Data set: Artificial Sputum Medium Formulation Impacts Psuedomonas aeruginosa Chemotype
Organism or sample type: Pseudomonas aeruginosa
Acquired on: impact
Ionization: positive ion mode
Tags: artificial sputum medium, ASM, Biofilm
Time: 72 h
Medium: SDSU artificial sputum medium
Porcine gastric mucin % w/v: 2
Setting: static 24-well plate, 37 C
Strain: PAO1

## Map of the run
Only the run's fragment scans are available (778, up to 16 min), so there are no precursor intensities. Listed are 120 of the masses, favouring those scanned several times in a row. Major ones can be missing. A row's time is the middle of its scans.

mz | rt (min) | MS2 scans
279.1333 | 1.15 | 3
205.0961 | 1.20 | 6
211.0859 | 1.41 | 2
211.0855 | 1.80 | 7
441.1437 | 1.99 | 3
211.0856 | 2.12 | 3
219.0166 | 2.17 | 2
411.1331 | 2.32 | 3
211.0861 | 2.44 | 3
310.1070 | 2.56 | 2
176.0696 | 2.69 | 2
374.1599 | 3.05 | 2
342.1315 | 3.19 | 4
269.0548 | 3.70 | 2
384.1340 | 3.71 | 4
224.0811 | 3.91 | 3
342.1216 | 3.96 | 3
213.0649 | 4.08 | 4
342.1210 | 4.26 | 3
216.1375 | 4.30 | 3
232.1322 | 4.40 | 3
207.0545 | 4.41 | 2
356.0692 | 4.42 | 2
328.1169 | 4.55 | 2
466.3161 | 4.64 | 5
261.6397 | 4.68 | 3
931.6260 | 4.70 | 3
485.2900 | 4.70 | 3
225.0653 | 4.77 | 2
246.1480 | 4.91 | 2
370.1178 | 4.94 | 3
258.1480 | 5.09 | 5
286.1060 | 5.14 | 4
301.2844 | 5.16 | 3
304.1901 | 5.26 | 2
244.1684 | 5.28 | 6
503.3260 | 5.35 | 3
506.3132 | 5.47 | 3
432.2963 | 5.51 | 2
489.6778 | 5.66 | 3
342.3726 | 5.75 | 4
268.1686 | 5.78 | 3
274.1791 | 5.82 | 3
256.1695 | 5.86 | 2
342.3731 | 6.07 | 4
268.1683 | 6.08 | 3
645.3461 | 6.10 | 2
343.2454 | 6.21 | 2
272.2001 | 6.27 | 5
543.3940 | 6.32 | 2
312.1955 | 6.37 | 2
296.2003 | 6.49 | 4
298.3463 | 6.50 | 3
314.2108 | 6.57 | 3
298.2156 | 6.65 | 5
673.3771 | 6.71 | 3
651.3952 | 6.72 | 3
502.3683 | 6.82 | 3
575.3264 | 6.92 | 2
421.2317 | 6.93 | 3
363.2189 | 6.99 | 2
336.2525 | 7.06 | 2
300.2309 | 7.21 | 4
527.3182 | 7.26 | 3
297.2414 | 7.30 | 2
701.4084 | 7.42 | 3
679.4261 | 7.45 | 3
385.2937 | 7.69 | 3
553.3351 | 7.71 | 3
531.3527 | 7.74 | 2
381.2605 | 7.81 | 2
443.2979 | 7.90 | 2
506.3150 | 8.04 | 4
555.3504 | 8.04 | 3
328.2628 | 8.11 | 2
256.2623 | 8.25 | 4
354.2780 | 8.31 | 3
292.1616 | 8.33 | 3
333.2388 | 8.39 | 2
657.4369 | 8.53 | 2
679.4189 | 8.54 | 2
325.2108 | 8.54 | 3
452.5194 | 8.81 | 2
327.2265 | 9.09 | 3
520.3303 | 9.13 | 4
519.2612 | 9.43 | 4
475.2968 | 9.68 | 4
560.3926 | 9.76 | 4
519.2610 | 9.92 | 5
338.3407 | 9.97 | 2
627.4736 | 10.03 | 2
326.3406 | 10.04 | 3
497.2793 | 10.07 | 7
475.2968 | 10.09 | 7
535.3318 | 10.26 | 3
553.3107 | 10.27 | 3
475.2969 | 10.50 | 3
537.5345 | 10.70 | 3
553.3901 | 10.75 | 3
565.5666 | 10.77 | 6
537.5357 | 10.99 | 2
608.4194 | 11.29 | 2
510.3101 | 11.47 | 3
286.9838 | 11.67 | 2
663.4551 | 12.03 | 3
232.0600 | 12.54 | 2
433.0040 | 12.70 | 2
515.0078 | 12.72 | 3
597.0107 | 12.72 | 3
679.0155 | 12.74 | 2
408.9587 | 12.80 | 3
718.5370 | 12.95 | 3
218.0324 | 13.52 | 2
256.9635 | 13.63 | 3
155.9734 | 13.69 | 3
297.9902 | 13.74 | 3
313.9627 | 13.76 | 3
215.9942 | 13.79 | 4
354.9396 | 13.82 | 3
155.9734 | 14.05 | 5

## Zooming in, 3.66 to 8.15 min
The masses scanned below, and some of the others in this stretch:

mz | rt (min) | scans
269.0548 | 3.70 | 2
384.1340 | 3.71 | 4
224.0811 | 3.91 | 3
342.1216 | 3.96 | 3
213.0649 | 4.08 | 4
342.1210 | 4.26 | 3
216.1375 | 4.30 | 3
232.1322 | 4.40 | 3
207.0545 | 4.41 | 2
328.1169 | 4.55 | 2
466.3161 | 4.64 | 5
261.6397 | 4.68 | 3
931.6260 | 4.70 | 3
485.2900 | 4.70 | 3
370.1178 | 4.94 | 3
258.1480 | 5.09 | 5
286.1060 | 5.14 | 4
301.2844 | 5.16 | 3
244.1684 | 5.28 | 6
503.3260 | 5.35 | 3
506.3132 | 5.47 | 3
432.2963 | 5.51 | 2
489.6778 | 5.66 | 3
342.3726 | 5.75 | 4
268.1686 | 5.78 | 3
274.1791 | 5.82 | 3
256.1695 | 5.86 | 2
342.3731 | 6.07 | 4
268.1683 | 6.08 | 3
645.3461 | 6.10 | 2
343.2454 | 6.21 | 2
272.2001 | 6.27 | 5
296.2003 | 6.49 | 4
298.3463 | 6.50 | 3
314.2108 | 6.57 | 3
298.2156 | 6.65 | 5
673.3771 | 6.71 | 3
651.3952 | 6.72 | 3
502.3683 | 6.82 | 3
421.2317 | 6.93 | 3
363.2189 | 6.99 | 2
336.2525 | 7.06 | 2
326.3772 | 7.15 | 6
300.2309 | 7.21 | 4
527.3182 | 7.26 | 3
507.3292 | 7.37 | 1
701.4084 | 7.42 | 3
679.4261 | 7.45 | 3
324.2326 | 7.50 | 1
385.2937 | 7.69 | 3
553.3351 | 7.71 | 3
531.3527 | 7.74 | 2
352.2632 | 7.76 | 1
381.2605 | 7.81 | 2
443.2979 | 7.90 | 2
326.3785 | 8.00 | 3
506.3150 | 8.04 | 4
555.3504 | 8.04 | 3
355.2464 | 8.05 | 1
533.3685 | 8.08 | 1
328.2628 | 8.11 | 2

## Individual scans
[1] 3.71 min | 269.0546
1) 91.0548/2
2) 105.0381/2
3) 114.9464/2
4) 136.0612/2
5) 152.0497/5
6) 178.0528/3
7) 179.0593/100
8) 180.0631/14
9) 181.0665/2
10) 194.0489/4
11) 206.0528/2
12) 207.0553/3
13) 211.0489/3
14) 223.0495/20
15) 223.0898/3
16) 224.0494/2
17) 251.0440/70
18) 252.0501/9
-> Mass differences fit H2O to 251.0440, CH2O2 to 223.0495. Peaks explained: 223.0495 C13H7N2O2+, 179.0593 C12H7N2+. [M+H]+ of C14H8N2O4, probably Phenazine-1,6-dicarboxylic acid, O=C(O)c1cccc2nc3c(C(=O)O)cccc3nc12.
Ranked candidates for C14H8N2O4 [M+H]+: Phenazine-1,6-dicarboxylic acid, O=C(O)c1cccc2nc3c(C(=O)O)cccc3nc12: 0.78; none of these: 0.22

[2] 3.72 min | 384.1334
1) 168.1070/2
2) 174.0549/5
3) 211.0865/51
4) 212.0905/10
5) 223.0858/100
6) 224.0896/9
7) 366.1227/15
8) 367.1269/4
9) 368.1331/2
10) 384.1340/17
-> Mass differences fit H2O to 366.1227. Tentative composition C23H18N3O3+. This scan alone may not settle the call.

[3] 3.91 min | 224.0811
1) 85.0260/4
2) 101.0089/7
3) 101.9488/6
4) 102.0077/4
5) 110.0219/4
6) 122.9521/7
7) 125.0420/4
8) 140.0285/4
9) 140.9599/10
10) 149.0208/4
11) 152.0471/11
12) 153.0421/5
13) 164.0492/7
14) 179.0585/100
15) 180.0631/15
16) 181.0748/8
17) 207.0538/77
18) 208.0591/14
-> Mass differences fit NH3 to 207.0538, CH3NO to 179.0585. [M+H]+ of C13H9N3O, probably phenazine-1-carboxamide, NC(=O)c1cccc2nc3ccccc3nc12. Likely class: Diazanaphthalenes. This scan alone may not settle the call.
Ranked candidates for C13H9N3O [M+H]+: phenazine-1-carboxamide, NC(=O)c1cccc2nc3ccccc3nc12: 0.73; none of these: 0.27

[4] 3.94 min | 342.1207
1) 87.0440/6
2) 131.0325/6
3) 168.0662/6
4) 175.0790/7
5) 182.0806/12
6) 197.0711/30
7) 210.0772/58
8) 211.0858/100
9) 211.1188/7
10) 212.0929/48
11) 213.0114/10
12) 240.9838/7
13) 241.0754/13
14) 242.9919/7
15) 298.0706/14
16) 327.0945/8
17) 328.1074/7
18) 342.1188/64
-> Low-mass fragments fit 87.0440 C4H7O2+. Candidate ion formulas, none certain: C12H24NO8S+ 0.15.

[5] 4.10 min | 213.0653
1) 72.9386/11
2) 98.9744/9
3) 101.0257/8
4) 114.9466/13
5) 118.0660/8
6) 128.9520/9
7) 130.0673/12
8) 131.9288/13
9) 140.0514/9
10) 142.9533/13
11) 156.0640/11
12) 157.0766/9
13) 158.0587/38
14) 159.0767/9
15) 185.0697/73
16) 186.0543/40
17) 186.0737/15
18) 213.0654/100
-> Mass differences fit HCN to 186.0543, CO to 185.0697. Peaks explained: 186.0543 C11H8NO2+, 185.0697 C11H9N2O+, 158.0587 C10H8NO+. [M+H]+ of C12H8N2O2; best candidate, uncertain: 2-Amino-3H-phenoxazin-3-one, Nc1cc2nc3ccccc3oc-2cc1=O.
Ranked candidates for C12H8N2O2 [M+H]+: 2-Amino-3H-phenoxazin-3-one, Nc1cc2nc3ccccc3oc-2cc1=O: 0.56; 6-aminophenoxazin-3-one, Nc1cccc2nc3ccc(=O)cc-3oc12: 0.09; none of these: 0.35

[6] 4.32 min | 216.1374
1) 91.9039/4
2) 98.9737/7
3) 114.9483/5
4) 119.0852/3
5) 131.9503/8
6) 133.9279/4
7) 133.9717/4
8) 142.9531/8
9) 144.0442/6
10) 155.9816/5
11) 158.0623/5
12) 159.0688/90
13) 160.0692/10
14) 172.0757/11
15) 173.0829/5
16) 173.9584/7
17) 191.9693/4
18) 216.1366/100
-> Ion formula C14H18NO+; adduct and structure open. This scan alone may not settle the call.

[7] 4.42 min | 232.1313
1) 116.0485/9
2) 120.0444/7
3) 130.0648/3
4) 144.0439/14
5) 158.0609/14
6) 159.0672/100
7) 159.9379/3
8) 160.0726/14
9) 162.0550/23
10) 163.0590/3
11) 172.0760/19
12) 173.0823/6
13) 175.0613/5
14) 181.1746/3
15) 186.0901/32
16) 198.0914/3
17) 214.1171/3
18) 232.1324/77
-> Mass differences fit C2H6O to 186.0901. Fragments: 186.0901 C12H12NO+, 162.0550 C9H8NO2+. [M+H]+ of C14H17NO2; best candidate, uncertain: 1-hydroxy-2-pentylquinolin-4-one, CCCCCc1cc(=O)c2ccccc2n1O.
Ranked candidates for C14H17NO2 [M+H]+: 1-hydroxy-2-pentylquinolin-4-one, CCCCCc1cc(=O)c2ccccc2n1O: 0.58; none of these: 0.42

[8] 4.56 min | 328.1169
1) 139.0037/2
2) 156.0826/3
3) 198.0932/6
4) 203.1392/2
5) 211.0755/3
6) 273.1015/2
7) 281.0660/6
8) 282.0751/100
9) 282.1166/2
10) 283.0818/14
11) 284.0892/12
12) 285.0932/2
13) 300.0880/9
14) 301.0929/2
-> Mass differences fit C2H6O to 282.0751. Likely formula C18H17NO5 ([M+H]+, ion C18H18NO5+).

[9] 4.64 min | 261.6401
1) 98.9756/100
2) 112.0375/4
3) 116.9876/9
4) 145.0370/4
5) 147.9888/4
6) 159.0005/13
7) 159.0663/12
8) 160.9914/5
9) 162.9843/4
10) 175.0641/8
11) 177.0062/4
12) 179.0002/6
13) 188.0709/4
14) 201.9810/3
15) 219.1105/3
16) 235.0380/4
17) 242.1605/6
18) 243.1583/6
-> Reads as inorganic or metal-containing ion. This scan alone may not settle the call.

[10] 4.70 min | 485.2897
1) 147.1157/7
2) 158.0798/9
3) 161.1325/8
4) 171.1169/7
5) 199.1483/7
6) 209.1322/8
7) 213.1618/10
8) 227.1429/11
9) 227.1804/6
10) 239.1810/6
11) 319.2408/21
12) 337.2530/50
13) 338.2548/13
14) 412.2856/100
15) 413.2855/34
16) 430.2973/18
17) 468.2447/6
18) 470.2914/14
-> Low-mass fragments fit 171.1169 C13H15+, 161.1325 C12H17+, 147.1157 C11H15+.

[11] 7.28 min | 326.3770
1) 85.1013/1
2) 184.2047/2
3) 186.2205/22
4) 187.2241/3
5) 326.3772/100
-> Likely Didecyl-dimethylammonium, CCCCCCCCCC[N+](C)(C)CCCCCCCCCC or a close isomer (C22H48N, [M]+). Likely class: Organonitrogen compounds.

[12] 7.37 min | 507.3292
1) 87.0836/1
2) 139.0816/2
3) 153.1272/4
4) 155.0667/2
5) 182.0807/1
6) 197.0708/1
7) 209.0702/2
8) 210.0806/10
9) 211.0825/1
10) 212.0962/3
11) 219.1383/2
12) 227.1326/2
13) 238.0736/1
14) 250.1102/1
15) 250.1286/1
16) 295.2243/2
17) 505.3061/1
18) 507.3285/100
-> Tentative composition C29H47O7+. This scan alone may not settle the call.

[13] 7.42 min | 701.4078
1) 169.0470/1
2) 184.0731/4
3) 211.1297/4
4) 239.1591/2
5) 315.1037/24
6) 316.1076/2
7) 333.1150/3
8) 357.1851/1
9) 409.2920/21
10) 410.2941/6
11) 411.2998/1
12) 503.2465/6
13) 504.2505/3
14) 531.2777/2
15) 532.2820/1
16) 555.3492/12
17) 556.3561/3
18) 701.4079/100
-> Mass differences fit C6H10O4 to 555.3492. Peaks explained: 315.1037 C12H20NaO8+, 239.1591 C12H24NaO3+, 211.1297 C10H20NaO3+. [M+Na]+ of C34H62O13; a weak lead is CCCCCCCCCC(CC(=O)O)OC(=O)CC(CCCCCCC)OC1OC(C)C(O)C(O)C1OC1OC(C)C(O)C(O)C1O or something close to it.
Ranked candidates for C34H62O13 [M+Na]+: CCCCCCCCCC(CC(=O)O)OC(=O)CC(CCCCCCC)OC1OC(C)C(O)C(O)C1OC1OC(C)C(O)C(O)C1O: 0.38; none of these: 0.62

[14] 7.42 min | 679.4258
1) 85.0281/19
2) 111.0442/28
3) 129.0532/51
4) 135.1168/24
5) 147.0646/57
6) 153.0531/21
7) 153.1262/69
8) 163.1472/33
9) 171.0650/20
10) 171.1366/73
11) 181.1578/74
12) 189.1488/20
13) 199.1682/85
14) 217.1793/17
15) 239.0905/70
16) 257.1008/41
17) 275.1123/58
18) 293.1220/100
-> Appears at about the same time as scan 13, and together they fit one molecule, C34H62O13, as [M+Na]+ there and [M+H]+ here. Without that clue: Assigned product ions: 293.1220 C12H21O8+, 199.1682 C12H23O2+, 181.1578 C12H21O+. [M+H]+ of C34H62O13; a weak lead is CCCCCCCCCC(CC(=O)OC(CCCCCCC)CC(=O)O)OC1OC(C)C(O)C(O)C1OC1OC(C)C(O)C(O)C1O or something close to it.
Ranked candidates for C34H62O13 [M+H]+: CCCCCCCCCC(CC(=O)OC(CCCCCCC)CC(=O)O)OC1OC(C)C(O)C(O)C1OC1OC(C)C(O)C(O)C1O: 0.18; CCCCCCCCCC(CC(=O)O)OC(=O)CC(CCCCCCC)OC1OC(C)C(O)C(O)C1OC1OC(C)C(O)C(O)C1O: 0.14; none of these: 0.68

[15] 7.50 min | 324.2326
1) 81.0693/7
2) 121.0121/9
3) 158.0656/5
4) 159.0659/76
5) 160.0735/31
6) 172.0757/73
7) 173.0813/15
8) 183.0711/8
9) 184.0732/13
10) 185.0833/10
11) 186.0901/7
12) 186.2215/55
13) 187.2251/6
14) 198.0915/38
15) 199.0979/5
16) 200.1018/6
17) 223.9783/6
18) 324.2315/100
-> Tentative composition C22H30NO+. This ion alone may not settle the call.

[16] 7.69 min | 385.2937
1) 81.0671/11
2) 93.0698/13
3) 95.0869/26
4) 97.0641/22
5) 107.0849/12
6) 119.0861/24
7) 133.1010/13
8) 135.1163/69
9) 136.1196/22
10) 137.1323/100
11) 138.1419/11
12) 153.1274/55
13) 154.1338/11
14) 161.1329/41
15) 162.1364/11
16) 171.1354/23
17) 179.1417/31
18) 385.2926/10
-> Peaks explained: 153.1274 C10H17O+, 137.1323 C10H17+, 135.1163 C10H15+. Tentative composition C22H41O5+.

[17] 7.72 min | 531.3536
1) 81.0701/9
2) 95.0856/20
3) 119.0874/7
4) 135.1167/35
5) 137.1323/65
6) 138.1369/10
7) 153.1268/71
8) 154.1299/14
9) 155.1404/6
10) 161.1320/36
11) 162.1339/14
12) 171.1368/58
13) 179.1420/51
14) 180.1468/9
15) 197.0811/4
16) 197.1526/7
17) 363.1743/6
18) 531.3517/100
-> Fragment formulas: 171.1368 C10H19O2+, 153.1268 C10H17O+, 137.1323 C10H17+. Likely formula C28H50O9 ([M+H]+, ion C28H51O9+). Likely class: Fatty Acyls.

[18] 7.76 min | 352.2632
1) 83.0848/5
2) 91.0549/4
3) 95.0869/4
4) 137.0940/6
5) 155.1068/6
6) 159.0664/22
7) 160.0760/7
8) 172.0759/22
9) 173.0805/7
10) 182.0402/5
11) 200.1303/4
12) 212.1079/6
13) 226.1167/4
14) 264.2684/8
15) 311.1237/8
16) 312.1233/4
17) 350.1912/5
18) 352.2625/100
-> Likely formula C24H33NO ([M+H]+, ion C24H34NO+).

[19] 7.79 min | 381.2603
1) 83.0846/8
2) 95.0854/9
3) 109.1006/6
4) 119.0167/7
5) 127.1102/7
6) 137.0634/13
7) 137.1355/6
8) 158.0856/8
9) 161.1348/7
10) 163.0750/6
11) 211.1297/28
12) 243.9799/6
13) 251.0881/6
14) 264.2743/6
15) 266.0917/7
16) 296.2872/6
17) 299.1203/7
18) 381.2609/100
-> Tentative composition C20H38NaO5+. This scan alone may not settle the call.

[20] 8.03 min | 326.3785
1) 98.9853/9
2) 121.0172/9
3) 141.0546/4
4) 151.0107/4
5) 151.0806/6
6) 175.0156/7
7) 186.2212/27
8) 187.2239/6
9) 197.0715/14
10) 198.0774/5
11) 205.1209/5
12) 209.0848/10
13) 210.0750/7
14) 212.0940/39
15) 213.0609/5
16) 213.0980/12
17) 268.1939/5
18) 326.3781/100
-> Tentative composition C22H48N+. This scan alone may not settle the call.

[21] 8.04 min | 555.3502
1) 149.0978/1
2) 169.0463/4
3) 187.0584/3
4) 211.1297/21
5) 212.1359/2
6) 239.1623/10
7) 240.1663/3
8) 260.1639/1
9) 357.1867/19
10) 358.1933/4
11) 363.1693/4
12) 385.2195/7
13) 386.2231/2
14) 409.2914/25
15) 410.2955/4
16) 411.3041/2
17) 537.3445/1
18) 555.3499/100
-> Mass differences fit C6H10O4 to 409.2914. [M+Na]+ of C28H52O9; a weak lead is CCCCCCCCCC(CC(=O)O)OC(=O)CC(CCCCCCC)OC1OC(C)C(O)C(O)C1O or something close to it.
Ranked candidates for C28H52O9 [M+Na]+: CCCCCCCCCC(CC(=O)O)OC(=O)CC(CCCCCCC)OC1OC(C)C(O)C(O)C1O: 0.40; CCCCCCCCCC(CC(=O)OC(CCCCCCC)CC(=O)O)OC1OC(C)C(O)C(O)C1O: 0.15; none of these: 0.45

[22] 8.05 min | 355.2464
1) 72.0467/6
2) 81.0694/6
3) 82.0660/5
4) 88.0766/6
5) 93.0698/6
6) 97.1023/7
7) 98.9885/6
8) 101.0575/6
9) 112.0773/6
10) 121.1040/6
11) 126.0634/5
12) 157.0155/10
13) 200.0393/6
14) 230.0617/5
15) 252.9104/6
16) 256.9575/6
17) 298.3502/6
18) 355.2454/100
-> Tentative composition C20H35O5+. The call may need more than this one scan.

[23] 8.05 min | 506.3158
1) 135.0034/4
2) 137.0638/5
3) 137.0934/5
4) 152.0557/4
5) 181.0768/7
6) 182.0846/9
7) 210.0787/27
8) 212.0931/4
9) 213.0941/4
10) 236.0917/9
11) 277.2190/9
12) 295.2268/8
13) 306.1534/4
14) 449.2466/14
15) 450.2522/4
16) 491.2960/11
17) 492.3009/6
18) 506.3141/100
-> Not annotated.

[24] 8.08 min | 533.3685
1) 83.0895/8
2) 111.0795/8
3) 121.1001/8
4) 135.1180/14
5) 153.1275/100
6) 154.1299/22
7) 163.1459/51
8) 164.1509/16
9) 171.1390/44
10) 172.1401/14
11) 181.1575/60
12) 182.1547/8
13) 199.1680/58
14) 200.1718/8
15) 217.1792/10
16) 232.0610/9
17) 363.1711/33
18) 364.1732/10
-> Appears at about the same time as scan 21, and the two masses fit one molecule, C28H52O9, as [M+Na]+ there and [M+H]+ here. Without that clue: [M+H]+ of C28H52O9; a weak lead is CCCCCCCCCC(CC(=O)OC(CCCCCCC)CC(=O)O)OC1OC(C)C(O)C(O)C1O or something close to it. This scan alone may not settle the call.
Ranked candidates for C28H52O9 [M+H]+: CCCCCCCCCC(CC(=O)OC(CCCCCCC)CC(=O)O)OC1OC(C)C(O)C(O)C1O: 0.21; CCCCCCCCCC(CC(=O)O)OC(=O)CC(CCCCCCC)OC1OC(C)C(O)C(O)C1O: 0.15; none of these: 0.64

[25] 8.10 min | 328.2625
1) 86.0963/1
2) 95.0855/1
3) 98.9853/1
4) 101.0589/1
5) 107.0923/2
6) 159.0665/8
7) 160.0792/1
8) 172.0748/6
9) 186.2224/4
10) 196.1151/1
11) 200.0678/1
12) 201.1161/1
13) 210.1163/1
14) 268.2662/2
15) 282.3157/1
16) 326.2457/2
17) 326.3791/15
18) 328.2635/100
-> Tentative composition C22H34NO+. This scan alone may not settle the call.

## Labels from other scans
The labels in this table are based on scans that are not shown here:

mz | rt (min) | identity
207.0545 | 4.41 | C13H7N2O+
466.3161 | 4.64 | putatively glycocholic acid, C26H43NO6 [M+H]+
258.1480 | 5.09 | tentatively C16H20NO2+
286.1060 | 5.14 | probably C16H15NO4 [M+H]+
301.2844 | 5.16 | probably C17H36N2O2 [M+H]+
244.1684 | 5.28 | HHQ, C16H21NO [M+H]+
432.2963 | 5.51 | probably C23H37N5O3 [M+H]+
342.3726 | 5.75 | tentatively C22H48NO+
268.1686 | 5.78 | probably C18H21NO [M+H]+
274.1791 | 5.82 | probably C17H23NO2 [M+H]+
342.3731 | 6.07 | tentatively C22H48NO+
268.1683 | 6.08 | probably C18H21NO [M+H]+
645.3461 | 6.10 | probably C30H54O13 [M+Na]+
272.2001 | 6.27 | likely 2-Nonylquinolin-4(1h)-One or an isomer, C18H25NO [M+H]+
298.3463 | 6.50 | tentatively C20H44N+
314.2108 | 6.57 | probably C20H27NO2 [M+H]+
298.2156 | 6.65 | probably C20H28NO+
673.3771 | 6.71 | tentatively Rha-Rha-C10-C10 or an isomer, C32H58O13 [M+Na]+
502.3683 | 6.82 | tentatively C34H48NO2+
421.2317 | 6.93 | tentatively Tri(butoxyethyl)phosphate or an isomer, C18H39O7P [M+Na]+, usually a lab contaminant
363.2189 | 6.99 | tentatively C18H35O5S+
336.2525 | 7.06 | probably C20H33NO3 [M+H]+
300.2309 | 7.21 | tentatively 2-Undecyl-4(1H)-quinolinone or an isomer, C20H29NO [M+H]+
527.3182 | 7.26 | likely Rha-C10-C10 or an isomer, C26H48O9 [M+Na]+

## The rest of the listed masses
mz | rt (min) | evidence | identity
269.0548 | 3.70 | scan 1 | likely Phenazine-1,6-dicarboxylic acid, C14H8N2O4 [M+H]+
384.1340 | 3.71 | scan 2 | tentatively C23H18N3O3+
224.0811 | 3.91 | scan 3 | likely phenazine-1-carboxamide, C13H9N3O [M+H]+
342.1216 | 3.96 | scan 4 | unknown
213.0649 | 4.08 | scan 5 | tentatively 2-Amino-3H-phenoxazin-3-one, C12H8N2O2 [M+H]+
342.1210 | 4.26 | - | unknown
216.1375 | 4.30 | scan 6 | probably C14H18NO+
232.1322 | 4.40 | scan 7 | tentatively 1-hydroxy-2-pentylquinolin-4-one, C14H17NO2 [M+H]+
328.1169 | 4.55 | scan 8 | probably C18H17NO5 [M+H]+
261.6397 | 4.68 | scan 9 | probably an inorganic or metal-containing ion
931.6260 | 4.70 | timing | probably [2M+H]+ of the molecule that gives 466.3161 (putatively glycocholic acid)
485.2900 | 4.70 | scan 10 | unknown
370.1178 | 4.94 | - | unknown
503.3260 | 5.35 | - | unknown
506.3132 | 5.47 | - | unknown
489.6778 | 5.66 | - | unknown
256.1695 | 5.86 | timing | probably [M+H-H2O]+ of the molecule that gives 274.1791 (C17H23NO2)
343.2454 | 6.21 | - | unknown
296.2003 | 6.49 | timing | probably [M+H-H2O]+ of the molecule that gives 314.2108 (C20H27NO2)
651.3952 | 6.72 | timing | probably [M+H]+ of the molecule that gives 673.3771 (tentatively Rha-Rha-C10-C10 or an isomer)
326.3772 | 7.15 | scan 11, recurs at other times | likely Didecyl-dimethylammonium or an isomer, C22H48N [M]+, usually a lab contaminant (perhaps background, or a peak's tail)
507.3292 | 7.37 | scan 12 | tentatively C29H47O7+
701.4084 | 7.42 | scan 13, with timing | tentatively CCCCCCCCCC(CC(=O)O)OC(=O)CC(CCCCCCC)OC1OC(C)C(O)C(O)C1OC1OC(C)C(O)C(O)C1O or an isomer, C34H62O13 [M+Na]+, though it may just be [M+Na]+ of the molecule that gives 679.4261 (C34H62O13)
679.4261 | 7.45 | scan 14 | tentatively CCCCCCCCCC(CC(=O)OC(CCCCCCC)CC(=O)O)OC1OC(C)C(O)C(O)C1OC1OC(C)C(O)C(O)C1O or an isomer, C34H62O13 [M+H]+
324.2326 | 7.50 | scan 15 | tentatively C22H30NO+
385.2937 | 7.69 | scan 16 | tentatively C22H41O5+
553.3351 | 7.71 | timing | probably [M+Na]+ of the molecule that gives 531.3527 (C28H50O9)
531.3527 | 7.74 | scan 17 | probably C28H50O9 [M+H]+
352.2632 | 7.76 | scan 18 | probably C24H33NO [M+H]+
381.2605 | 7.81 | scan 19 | tentatively C20H38NaO5+
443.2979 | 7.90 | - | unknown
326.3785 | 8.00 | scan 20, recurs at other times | tentatively C22H48N+ (perhaps background, or a peak's tail)
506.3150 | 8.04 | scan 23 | unknown
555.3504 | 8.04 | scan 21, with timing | tentatively CCCCCCCCCC(CC(=O)O)OC(=O)CC(CCCCCCC)OC1OC(C)C(O)C(O)C1O or an isomer, C28H52O9 [M+Na]+, though it may just be [M+Na]+ of the molecule that gives 533.3685 (C28H52O9)
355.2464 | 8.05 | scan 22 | tentatively C20H35O5+
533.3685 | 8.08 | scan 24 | tentatively CCCCCCCCCC(CC(=O)OC(CCCCCCC)CC(=O)O)OC1OC(C)C(O)C(O)C1O or an isomer, C28H52O9 [M+H]+
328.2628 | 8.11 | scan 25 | tentatively C22H34NO+

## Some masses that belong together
- At 4.64 min, 2 masses probably come from one molecule, putatively glycocholic acid (C26H43NO6): 466.3161 [M+H]+ and 931.6260 [2M+H]+.
- At 5.82 min, 2 masses probably come from one molecule, C17H23NO2: 274.1791 [M+H]+ and 256.1695 [M+H-H2O]+.
- At 6.57 min, 2 masses probably come from one molecule, C20H27NO2: 314.2108 [M+H]+ and 296.2003 [M+H-H2O]+.
- At 6.71 min, 2 masses probably come from one molecule, tentatively Rha-Rha-C10-C10 or an isomer (C32H58O13): 673.3771 [M+Na]+ and 651.3952 [M+H]+.
- At 7.74 min, 2 masses probably come from one molecule, C28H50O9: 531.3527 [M+H]+ and 553.3351 [M+Na]+.